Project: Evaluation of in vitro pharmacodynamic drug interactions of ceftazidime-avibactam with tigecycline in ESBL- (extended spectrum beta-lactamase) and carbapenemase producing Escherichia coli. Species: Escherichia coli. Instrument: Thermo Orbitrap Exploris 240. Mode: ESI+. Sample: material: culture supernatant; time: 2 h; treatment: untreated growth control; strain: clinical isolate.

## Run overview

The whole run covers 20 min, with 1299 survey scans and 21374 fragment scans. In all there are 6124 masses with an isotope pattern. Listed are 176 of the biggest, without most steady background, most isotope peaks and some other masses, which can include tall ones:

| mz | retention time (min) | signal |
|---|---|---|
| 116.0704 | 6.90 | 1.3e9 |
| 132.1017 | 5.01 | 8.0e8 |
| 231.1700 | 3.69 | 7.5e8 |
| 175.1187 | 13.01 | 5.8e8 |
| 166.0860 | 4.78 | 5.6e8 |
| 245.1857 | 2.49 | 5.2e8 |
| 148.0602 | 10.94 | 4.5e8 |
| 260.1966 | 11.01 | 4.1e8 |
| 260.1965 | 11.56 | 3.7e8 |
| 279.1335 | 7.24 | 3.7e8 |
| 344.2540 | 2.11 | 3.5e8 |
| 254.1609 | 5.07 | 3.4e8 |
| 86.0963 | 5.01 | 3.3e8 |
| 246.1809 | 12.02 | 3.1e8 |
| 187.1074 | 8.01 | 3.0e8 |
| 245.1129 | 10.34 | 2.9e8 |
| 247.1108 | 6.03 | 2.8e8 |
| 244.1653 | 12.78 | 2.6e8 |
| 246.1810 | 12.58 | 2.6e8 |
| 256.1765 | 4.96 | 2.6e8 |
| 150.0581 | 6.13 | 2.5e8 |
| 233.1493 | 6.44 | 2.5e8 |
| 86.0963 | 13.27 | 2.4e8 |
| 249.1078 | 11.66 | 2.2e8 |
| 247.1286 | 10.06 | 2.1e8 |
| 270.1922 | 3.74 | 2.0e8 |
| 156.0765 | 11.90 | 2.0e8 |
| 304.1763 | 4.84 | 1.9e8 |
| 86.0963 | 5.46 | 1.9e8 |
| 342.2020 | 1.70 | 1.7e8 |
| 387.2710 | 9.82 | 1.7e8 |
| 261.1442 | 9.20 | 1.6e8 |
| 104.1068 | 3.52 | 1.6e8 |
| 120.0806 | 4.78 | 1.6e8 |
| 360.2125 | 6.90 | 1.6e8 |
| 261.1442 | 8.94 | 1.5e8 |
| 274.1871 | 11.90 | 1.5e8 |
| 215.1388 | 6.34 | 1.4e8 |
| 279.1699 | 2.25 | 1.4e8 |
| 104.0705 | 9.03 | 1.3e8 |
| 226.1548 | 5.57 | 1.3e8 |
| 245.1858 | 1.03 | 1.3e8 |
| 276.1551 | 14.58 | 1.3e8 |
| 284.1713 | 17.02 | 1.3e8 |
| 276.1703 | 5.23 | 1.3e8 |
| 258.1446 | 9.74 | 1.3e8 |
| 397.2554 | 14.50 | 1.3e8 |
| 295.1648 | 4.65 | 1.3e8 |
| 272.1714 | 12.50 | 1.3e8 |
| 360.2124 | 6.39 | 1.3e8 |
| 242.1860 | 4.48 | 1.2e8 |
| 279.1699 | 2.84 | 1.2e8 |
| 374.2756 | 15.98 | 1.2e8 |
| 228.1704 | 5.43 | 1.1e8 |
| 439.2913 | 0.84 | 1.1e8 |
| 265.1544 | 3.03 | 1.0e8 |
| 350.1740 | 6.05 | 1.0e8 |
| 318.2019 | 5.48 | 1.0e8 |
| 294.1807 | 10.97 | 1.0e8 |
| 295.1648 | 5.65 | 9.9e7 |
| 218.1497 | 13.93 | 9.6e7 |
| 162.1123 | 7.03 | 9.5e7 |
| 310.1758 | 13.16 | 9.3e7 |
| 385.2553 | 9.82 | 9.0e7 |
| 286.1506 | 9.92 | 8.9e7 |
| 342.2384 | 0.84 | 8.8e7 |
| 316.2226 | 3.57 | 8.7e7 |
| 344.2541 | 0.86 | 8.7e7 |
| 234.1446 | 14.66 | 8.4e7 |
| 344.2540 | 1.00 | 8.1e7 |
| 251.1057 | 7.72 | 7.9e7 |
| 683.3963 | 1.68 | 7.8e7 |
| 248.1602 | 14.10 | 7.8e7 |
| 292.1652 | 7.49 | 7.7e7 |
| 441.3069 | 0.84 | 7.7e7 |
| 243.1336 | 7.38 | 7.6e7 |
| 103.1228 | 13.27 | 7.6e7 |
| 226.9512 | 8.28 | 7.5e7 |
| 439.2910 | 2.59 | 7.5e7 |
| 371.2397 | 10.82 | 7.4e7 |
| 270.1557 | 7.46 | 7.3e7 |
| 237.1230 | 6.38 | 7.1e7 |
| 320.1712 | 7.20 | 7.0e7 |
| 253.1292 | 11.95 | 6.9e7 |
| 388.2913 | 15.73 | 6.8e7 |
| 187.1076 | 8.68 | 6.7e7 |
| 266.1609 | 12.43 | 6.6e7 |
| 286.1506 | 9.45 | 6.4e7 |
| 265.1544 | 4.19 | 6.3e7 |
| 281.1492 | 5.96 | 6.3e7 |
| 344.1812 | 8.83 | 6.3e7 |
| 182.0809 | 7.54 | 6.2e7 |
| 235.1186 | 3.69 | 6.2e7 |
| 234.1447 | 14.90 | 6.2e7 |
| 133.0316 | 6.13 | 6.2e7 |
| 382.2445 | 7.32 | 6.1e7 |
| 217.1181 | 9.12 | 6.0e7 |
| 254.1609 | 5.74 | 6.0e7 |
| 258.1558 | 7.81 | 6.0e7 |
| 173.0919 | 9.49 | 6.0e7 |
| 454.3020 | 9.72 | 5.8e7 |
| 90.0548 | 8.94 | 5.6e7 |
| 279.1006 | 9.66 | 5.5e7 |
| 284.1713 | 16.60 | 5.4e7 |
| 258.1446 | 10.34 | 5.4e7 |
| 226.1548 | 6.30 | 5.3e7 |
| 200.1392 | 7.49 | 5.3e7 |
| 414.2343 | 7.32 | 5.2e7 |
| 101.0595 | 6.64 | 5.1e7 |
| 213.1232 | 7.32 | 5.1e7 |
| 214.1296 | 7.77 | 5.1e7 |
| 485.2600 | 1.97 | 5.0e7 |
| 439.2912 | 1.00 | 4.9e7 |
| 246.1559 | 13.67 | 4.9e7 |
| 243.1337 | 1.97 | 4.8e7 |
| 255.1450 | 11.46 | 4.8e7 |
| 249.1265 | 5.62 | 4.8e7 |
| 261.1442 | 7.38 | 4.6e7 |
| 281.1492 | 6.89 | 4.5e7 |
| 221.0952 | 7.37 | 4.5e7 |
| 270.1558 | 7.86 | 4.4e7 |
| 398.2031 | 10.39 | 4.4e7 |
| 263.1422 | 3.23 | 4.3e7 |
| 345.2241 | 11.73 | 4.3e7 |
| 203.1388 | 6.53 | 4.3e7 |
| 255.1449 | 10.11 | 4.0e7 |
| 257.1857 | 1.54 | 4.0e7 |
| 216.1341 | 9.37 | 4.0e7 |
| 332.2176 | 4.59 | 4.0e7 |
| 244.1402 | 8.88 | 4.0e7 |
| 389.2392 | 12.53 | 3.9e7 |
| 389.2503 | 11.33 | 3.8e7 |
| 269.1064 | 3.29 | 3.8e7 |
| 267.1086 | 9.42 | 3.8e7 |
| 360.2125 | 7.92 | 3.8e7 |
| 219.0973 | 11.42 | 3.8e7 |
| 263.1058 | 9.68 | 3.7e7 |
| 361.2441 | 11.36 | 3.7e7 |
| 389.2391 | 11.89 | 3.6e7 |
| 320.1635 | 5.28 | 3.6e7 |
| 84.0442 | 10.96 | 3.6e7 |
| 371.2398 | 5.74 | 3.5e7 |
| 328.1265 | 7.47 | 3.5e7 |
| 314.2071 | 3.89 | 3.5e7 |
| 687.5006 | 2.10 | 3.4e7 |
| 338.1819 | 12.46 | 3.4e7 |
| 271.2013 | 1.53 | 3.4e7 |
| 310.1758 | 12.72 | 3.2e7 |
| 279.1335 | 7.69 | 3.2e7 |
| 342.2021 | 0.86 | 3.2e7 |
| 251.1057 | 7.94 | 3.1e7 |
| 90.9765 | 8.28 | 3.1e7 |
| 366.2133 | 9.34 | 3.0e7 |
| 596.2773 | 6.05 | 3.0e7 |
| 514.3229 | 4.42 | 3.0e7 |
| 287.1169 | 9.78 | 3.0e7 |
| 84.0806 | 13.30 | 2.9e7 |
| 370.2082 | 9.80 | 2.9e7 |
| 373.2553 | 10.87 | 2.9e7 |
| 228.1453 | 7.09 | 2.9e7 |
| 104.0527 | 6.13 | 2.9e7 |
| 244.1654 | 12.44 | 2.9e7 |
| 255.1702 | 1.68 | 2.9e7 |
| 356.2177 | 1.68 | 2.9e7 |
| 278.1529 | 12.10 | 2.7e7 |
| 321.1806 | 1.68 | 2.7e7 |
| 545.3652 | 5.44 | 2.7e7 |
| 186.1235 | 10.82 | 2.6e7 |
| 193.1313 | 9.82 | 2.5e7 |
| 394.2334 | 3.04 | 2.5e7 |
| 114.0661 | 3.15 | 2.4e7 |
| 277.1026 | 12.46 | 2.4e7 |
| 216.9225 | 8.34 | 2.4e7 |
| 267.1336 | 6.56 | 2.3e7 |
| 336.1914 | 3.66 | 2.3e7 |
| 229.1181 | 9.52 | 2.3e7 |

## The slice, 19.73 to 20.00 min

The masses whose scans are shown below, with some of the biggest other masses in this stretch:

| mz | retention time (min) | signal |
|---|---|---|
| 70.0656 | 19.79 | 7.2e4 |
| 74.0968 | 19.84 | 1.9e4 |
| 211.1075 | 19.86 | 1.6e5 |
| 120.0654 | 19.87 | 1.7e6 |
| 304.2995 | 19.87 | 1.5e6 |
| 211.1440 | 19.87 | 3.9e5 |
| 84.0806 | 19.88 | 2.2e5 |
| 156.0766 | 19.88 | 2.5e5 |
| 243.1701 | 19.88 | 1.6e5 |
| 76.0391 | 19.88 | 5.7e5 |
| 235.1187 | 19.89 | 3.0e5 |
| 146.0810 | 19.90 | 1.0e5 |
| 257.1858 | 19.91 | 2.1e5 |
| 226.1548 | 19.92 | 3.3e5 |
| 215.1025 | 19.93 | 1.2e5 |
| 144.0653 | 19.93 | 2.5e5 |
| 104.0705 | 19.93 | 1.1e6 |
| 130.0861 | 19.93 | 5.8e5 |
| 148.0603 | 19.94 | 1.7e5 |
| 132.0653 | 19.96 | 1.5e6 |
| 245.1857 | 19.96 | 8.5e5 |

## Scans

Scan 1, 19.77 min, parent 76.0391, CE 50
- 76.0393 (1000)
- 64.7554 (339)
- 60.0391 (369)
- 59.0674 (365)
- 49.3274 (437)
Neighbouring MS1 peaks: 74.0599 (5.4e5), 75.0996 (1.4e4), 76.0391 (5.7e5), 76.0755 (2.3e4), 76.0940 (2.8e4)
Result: The ion is C2H6NO2+. A better scan would help confirm this. Much of the strong signal is not assigned to this ion.

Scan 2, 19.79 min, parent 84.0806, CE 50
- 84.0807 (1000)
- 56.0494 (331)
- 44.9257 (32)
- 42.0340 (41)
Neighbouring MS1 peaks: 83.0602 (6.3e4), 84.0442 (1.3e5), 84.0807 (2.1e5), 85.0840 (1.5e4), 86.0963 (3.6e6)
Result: C5H10N+; most likely C5H9N as [M+H]+. No structure assigned. Confidence 0.83.
Possible structures for C5H9N [M+H]+ (probability):
  2-Methylbutyronitrile, CCC(C)C#N: 0.17
  not listed: 0.83
Annotated peaks:
  42.0340: C2H4N+
  56.0494: C3H6N+
  84.0807: precursor

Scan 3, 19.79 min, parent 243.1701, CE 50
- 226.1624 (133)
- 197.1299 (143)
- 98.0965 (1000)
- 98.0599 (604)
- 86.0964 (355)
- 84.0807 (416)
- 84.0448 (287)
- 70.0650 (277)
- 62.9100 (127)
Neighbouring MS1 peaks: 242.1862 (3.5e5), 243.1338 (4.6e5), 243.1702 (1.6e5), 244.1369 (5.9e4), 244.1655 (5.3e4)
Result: The ion is C12H23N2O3+. Confidence 0.96.
Annotated peaks:
  70.0650: C4H8N+
  84.0448: C4H6NO+
  84.0807: C5H10N+
  86.0964: C5H12N+
  98.0599: C5H8NO+
  98.0965: C6H12N+

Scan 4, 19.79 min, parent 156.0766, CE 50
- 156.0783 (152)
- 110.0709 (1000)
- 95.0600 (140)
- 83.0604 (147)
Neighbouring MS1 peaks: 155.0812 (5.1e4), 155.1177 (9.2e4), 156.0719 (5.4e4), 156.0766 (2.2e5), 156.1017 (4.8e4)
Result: C6H9N3O2, seen as [M+H]+; assigned to histidine, NC(Cc1c[nH]cn1)C(=O)O. Confidence 0.90. Likely class: Carboxylic acids and derivatives.
Possible structures for C6H9N3O2 [M+H]+ (probability):
  histidine, NC(Cc1c[nH]cn1)C(=O)O: 0.90
  not listed: 0.10
Annotated peaks:
  83.0604: C4H7N2+ (*Cc1c[nH]cn1)
  95.0600: C5H7N2+
  110.0709: C5H8N3+ histidine immonium
  156.0783: precursor

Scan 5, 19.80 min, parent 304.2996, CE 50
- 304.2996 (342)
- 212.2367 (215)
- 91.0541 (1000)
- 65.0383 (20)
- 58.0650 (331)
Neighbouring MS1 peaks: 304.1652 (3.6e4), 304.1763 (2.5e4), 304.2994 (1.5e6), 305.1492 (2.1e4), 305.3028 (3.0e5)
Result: [M]+ of Benzododecinium (C21H38N); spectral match. CCCCCCCCCCCC[N+](C)(C)Cc1ccccc1 Chain, branch and double-bond positions are not determined.
Annotated peaks:
  58.0650: C3H8N+
  65.0383: C5H5+
  91.0541: C7H7+
  212.2367: C14H30N+
  304.2996: precursor

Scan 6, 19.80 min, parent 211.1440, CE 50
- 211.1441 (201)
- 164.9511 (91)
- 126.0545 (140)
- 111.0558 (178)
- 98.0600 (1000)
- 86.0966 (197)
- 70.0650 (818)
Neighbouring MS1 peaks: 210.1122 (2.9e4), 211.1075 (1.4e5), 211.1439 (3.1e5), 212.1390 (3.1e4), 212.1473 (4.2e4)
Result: The ion is C11H19N2O2+. Confidence 1.00. Likely class: Carboxylic acids and derivatives.
Annotated peaks:
  70.0650: C4H8N+
  86.0966: C5H12N+
  98.0600: C5H8NO+
  111.0558: C5H7N2O+
  126.0545: C6H8NO2+
  211.1441: precursor

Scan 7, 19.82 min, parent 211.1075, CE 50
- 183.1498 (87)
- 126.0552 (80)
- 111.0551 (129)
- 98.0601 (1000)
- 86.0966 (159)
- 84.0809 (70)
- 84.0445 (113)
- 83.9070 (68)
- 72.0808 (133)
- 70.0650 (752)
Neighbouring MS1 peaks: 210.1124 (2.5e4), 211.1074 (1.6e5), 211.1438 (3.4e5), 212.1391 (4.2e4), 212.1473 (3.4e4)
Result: The ion is C10H15N2O3+. Confidence 0.99.
Possible structures for C10H14N2O3 [M+H]+ (probability):
  Cyclic-Pro-hyp, O=C1C2CC(O)CN2C(=O)C2CCCN12: 0.10
  not listed: 0.90
Annotated peaks:
  70.0650: C4H8N+
  72.0808: C4H10N+
  84.0445: C4H6NO+
  84.0809: C5H10N+
  86.0966: C5H12N+
  98.0601: C5H8NO+
  111.0551: C5H7N2O+
  126.0552: C6H8NO2+

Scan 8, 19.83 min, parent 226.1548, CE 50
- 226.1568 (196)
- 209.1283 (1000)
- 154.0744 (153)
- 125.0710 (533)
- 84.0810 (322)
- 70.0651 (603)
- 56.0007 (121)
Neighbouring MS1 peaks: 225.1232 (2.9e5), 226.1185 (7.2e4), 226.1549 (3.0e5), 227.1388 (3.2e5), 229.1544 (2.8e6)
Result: The ion is C11H20N3O2+. Confidence 0.99. Likely class: Carboxylic acids and derivatives.
Annotated peaks:
  70.0651: C4H8N+
  84.0810: C5H10N+
  125.0710: C6H9N2O+
  154.0744: C7H10N2O2+•
  209.1283: C11H17N2O2+
  226.1568: precursor

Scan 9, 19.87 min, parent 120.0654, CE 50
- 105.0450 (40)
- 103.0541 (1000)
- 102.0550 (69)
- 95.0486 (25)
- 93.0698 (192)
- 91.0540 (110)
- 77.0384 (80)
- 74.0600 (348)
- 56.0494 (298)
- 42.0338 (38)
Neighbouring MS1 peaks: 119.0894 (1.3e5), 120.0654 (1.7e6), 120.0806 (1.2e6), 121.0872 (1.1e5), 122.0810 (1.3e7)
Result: The ion is C4H10NO3+.

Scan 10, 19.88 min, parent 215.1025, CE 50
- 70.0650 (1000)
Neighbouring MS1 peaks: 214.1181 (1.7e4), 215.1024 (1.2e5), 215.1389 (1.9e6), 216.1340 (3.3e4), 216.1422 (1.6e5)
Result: The ion is C9H15N2O4+. Confidence 0.98. Likely class: Carboxylic acids and derivatives.
Annotated peaks:
  70.0650: C4H8N+

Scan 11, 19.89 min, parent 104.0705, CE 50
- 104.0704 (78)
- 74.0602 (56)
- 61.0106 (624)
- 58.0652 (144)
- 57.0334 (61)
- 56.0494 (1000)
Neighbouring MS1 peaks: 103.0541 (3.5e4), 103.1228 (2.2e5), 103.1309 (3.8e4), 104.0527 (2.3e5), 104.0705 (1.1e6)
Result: C4H10NO2+; most likely C4H9NO2 as [M+H]+. No structure assigned. Confidence 0.86.
Possible structures for C4H9NO2 [M+H]+ (probability):
  (3-aminooxetan-3-yl)methanol, NC1(CO)COC1: 0.11
  not listed: 0.89
Annotated peaks:
  56.0494: C3H6N+
  57.0334: C3H5O+
  58.0652: C3H8N+
  74.0602: C3H8NO+
  104.0704: precursor

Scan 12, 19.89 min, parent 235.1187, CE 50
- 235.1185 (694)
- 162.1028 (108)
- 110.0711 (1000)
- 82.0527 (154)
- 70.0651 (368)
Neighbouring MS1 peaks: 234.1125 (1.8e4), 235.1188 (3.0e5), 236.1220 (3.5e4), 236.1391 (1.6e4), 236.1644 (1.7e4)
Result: [M+H]+ of C11H14N4O2, probably Cyclo(his-pro), O=C1C(Cc2cnc[nH]2)N=C(O)C2CCCN12. Confidence 0.86. Likely class: Carboxylic acids and derivatives.
Possible structures for C11H14N4O2 [M+H]+ (probability):
  Cyclo(his-pro), O=C1C(Cc2cnc[nH]2)N=C(O)C2CCCN12: 0.86
  not listed: 0.14
Annotated peaks:
  70.0651: C4H8N+ pyrrolinium (proline/pyrrolidine immonium)
  110.0711: C5H8N3+ histidine immonium
  162.1028: C9H12N3+
  235.1185: precursor

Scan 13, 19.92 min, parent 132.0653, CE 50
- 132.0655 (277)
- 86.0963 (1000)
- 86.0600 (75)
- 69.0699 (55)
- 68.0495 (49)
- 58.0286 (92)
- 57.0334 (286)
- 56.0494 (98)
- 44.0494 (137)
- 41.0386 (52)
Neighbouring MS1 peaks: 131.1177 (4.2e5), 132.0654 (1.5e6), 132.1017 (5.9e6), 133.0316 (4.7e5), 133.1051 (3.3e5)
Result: The ion is C5H10NO3+. Much of the strong signal is not assigned to this ion. The spectrum may be mixed.

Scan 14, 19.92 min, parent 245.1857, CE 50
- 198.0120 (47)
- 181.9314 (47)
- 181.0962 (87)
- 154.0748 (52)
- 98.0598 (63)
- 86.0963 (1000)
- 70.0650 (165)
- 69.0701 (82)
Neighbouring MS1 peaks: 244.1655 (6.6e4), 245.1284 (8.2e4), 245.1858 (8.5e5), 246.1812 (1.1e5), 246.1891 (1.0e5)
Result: Tentatively H-Leu-Ile-OH, CCC(C)C(NC(=O)C(N)CC(C)C)C(=O)O or a related isomer (C12H24N2O3, [M+H]+). Confidence 0.57. Likely class: Carboxylic acids and derivatives.
Annotated peaks:
  69.0701: C5H9+
  70.0650: C4H8N+
  86.0963: C5H12N+
  98.0598: C5H8NO+

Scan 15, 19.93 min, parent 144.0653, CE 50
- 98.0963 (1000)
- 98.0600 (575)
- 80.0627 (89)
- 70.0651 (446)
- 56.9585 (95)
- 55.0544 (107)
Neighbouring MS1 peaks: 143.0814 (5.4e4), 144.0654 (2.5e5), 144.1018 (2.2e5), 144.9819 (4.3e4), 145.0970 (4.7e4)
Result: C6H10NO3+; most likely C6H9NO3 as [M+H]+. No structure assigned. Confidence 0.75.
Annotated peaks:
  55.0544: C4H7+
  70.0651: C4H8N+
  98.0600: C5H8NO+

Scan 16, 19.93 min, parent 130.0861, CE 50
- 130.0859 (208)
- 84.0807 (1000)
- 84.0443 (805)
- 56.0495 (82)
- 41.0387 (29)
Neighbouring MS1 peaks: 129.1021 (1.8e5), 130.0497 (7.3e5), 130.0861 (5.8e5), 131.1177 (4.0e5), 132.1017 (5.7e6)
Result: [M+H]+ of C6H11NO2; best candidate, uncertain: Pipecolic acid, O=C(O)C1CCCCN1. Confidence 0.70. Likely class: Carboxylic acids and derivatives. The spectrum may be mixed.
Possible structures for C6H11NO2 [M+H]+ (probability):
  Pipecolic acid, O=C(O)C1CCCCN1: 0.70
  not listed: 0.30
Annotated peaks:
  56.0495: C3H6N+
  84.0443: C4H6NO+
  84.0807: C5H10N+
  130.0859: precursor

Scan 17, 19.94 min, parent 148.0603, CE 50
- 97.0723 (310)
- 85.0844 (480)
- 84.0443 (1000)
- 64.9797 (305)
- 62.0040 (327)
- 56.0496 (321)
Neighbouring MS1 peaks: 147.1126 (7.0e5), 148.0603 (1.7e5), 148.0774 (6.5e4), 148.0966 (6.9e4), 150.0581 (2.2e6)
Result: The ion is C5H10NO4+. A better scan would help confirm this. The spectrum may be mixed.

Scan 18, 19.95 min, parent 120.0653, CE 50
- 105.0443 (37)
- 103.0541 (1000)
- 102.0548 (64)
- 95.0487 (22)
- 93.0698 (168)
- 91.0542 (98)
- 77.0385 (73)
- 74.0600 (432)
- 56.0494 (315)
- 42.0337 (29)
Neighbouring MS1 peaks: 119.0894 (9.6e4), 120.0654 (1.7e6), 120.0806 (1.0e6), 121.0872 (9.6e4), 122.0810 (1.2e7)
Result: The ion is C4H10NO3+.

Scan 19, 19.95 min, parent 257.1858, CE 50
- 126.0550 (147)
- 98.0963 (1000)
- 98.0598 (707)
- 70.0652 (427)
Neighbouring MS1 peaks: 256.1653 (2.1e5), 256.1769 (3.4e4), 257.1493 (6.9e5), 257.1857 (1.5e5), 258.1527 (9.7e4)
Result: Ion formula probably C13H25N2O3+. Confidence 0.83. The spectrum may be mixed.
Annotated peaks:
  70.0652: C4H8N+
  98.0598: C5H8NO+
  98.0963: C6H12N+
  126.0550: C6H8NO2+

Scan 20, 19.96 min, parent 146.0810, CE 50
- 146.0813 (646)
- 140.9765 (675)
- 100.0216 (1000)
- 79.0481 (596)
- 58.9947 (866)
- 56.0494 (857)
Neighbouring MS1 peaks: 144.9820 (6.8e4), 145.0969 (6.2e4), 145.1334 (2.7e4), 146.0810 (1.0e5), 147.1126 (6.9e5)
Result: Ion formula probably C6H12NO3+. Much of the strong signal is not assigned to this ion.

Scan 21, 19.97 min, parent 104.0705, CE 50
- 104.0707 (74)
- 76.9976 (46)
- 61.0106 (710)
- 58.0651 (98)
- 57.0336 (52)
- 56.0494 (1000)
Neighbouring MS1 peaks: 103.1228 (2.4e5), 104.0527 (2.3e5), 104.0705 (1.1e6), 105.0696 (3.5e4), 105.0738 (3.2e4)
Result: C4H10NO2+; most likely C4H9NO2 as [M+H]+. No structure assigned. Confidence 0.86.
Possible structures for C4H9NO2 [M+H]+ (probability):
  (3-aminooxetan-3-yl)methanol, NC1(CO)COC1: 0.11
  not listed: 0.89
Annotated peaks:
  56.0494: C3H6N+
  57.0336: C3H5O+
  58.0651: C3H8N+
  104.0707: precursor

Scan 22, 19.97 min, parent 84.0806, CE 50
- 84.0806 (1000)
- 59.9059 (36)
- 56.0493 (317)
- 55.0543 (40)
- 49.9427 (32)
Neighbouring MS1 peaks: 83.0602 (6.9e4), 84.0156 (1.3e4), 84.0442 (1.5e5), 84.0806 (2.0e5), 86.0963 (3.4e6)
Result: C5H10N+; most likely C5H9N as [M+H]+. No structure assigned. Confidence 0.84.
Possible structures for C5H9N [M+H]+ (probability):
  Pentanenitrile, CCCCC#N: 0.38
  2-Methylbutyronitrile, CCC(C)C#N: 0.08
  2-ethyl-3-methyl-2H-azirine, CCC1N=C1C: 0.03
  not listed: 0.51
Annotated peaks:
  55.0543: C4H7+
  56.0493: C3H6N+
  84.0806: precursor

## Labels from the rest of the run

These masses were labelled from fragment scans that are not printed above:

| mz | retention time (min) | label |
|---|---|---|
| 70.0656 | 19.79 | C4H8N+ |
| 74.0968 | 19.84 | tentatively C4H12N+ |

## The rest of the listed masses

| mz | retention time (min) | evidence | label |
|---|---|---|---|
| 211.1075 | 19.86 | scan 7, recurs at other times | C10H15N2O3+ (perhaps background, or a peak's tail) |
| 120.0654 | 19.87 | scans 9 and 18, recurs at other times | probably C4H10NO3+ (perhaps background, or a peak's tail) |
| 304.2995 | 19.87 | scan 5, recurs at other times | putatively Benzododecinium or an isomer, C21H38N [M]+, usually a lab contaminant (perhaps background, or a peak's tail) |
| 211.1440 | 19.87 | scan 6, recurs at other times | C11H19N2O2+ (perhaps background, or a peak's tail) |
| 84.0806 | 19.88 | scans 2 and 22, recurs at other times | probably C5H9N [M+H]+ (perhaps background, or a peak's tail) |
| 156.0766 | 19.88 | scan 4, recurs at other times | histidine, C6H9N3O2 [M+H]+ (perhaps background, or a peak's tail) |
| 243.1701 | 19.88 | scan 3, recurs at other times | C12H23N2O3+ (perhaps background, or a peak's tail) |
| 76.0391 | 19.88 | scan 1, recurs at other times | probably C2H6NO2+ (the spectrum may be mixed) (perhaps background, or a peak's tail) |
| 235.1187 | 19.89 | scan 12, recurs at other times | likely Cyclo(his-pro), C11H14N4O2 [M+H]+ (perhaps background, or a peak's tail) |
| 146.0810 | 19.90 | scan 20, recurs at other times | tentatively C6H12NO3+ (the spectrum may be mixed) (perhaps background, or a peak's tail) |
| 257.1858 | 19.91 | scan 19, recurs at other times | tentatively C13H25N2O3+ (the spectrum may be mixed) (perhaps background, or a peak's tail) |
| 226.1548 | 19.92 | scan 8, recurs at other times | C11H20N3O2+ (perhaps background, or a peak's tail) |
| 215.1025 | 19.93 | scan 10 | C9H15N2O4+ |
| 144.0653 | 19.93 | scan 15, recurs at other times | probably C6H9NO3 [M+H]+ (perhaps background, or a peak's tail) |
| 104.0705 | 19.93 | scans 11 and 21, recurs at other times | probably C4H9NO2 [M+H]+ (perhaps background, or a peak's tail) |
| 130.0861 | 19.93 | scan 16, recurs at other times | tentatively Pipecolic acid, C6H11NO2 [M+H]+ (the spectrum may be mixed) (perhaps background, or a peak's tail) |
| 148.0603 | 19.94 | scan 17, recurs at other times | probably C5H10NO4+ (the spectrum may be mixed) (perhaps background, or a peak's tail) |
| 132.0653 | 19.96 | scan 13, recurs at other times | probably C5H10NO3+ (the spectrum may be mixed) (perhaps background, or a peak's tail) |
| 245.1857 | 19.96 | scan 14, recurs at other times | tentatively H-Leu-Ile-OH or an isomer, C12H24N2O3 [M+H]+ (perhaps background, or a peak's tail) |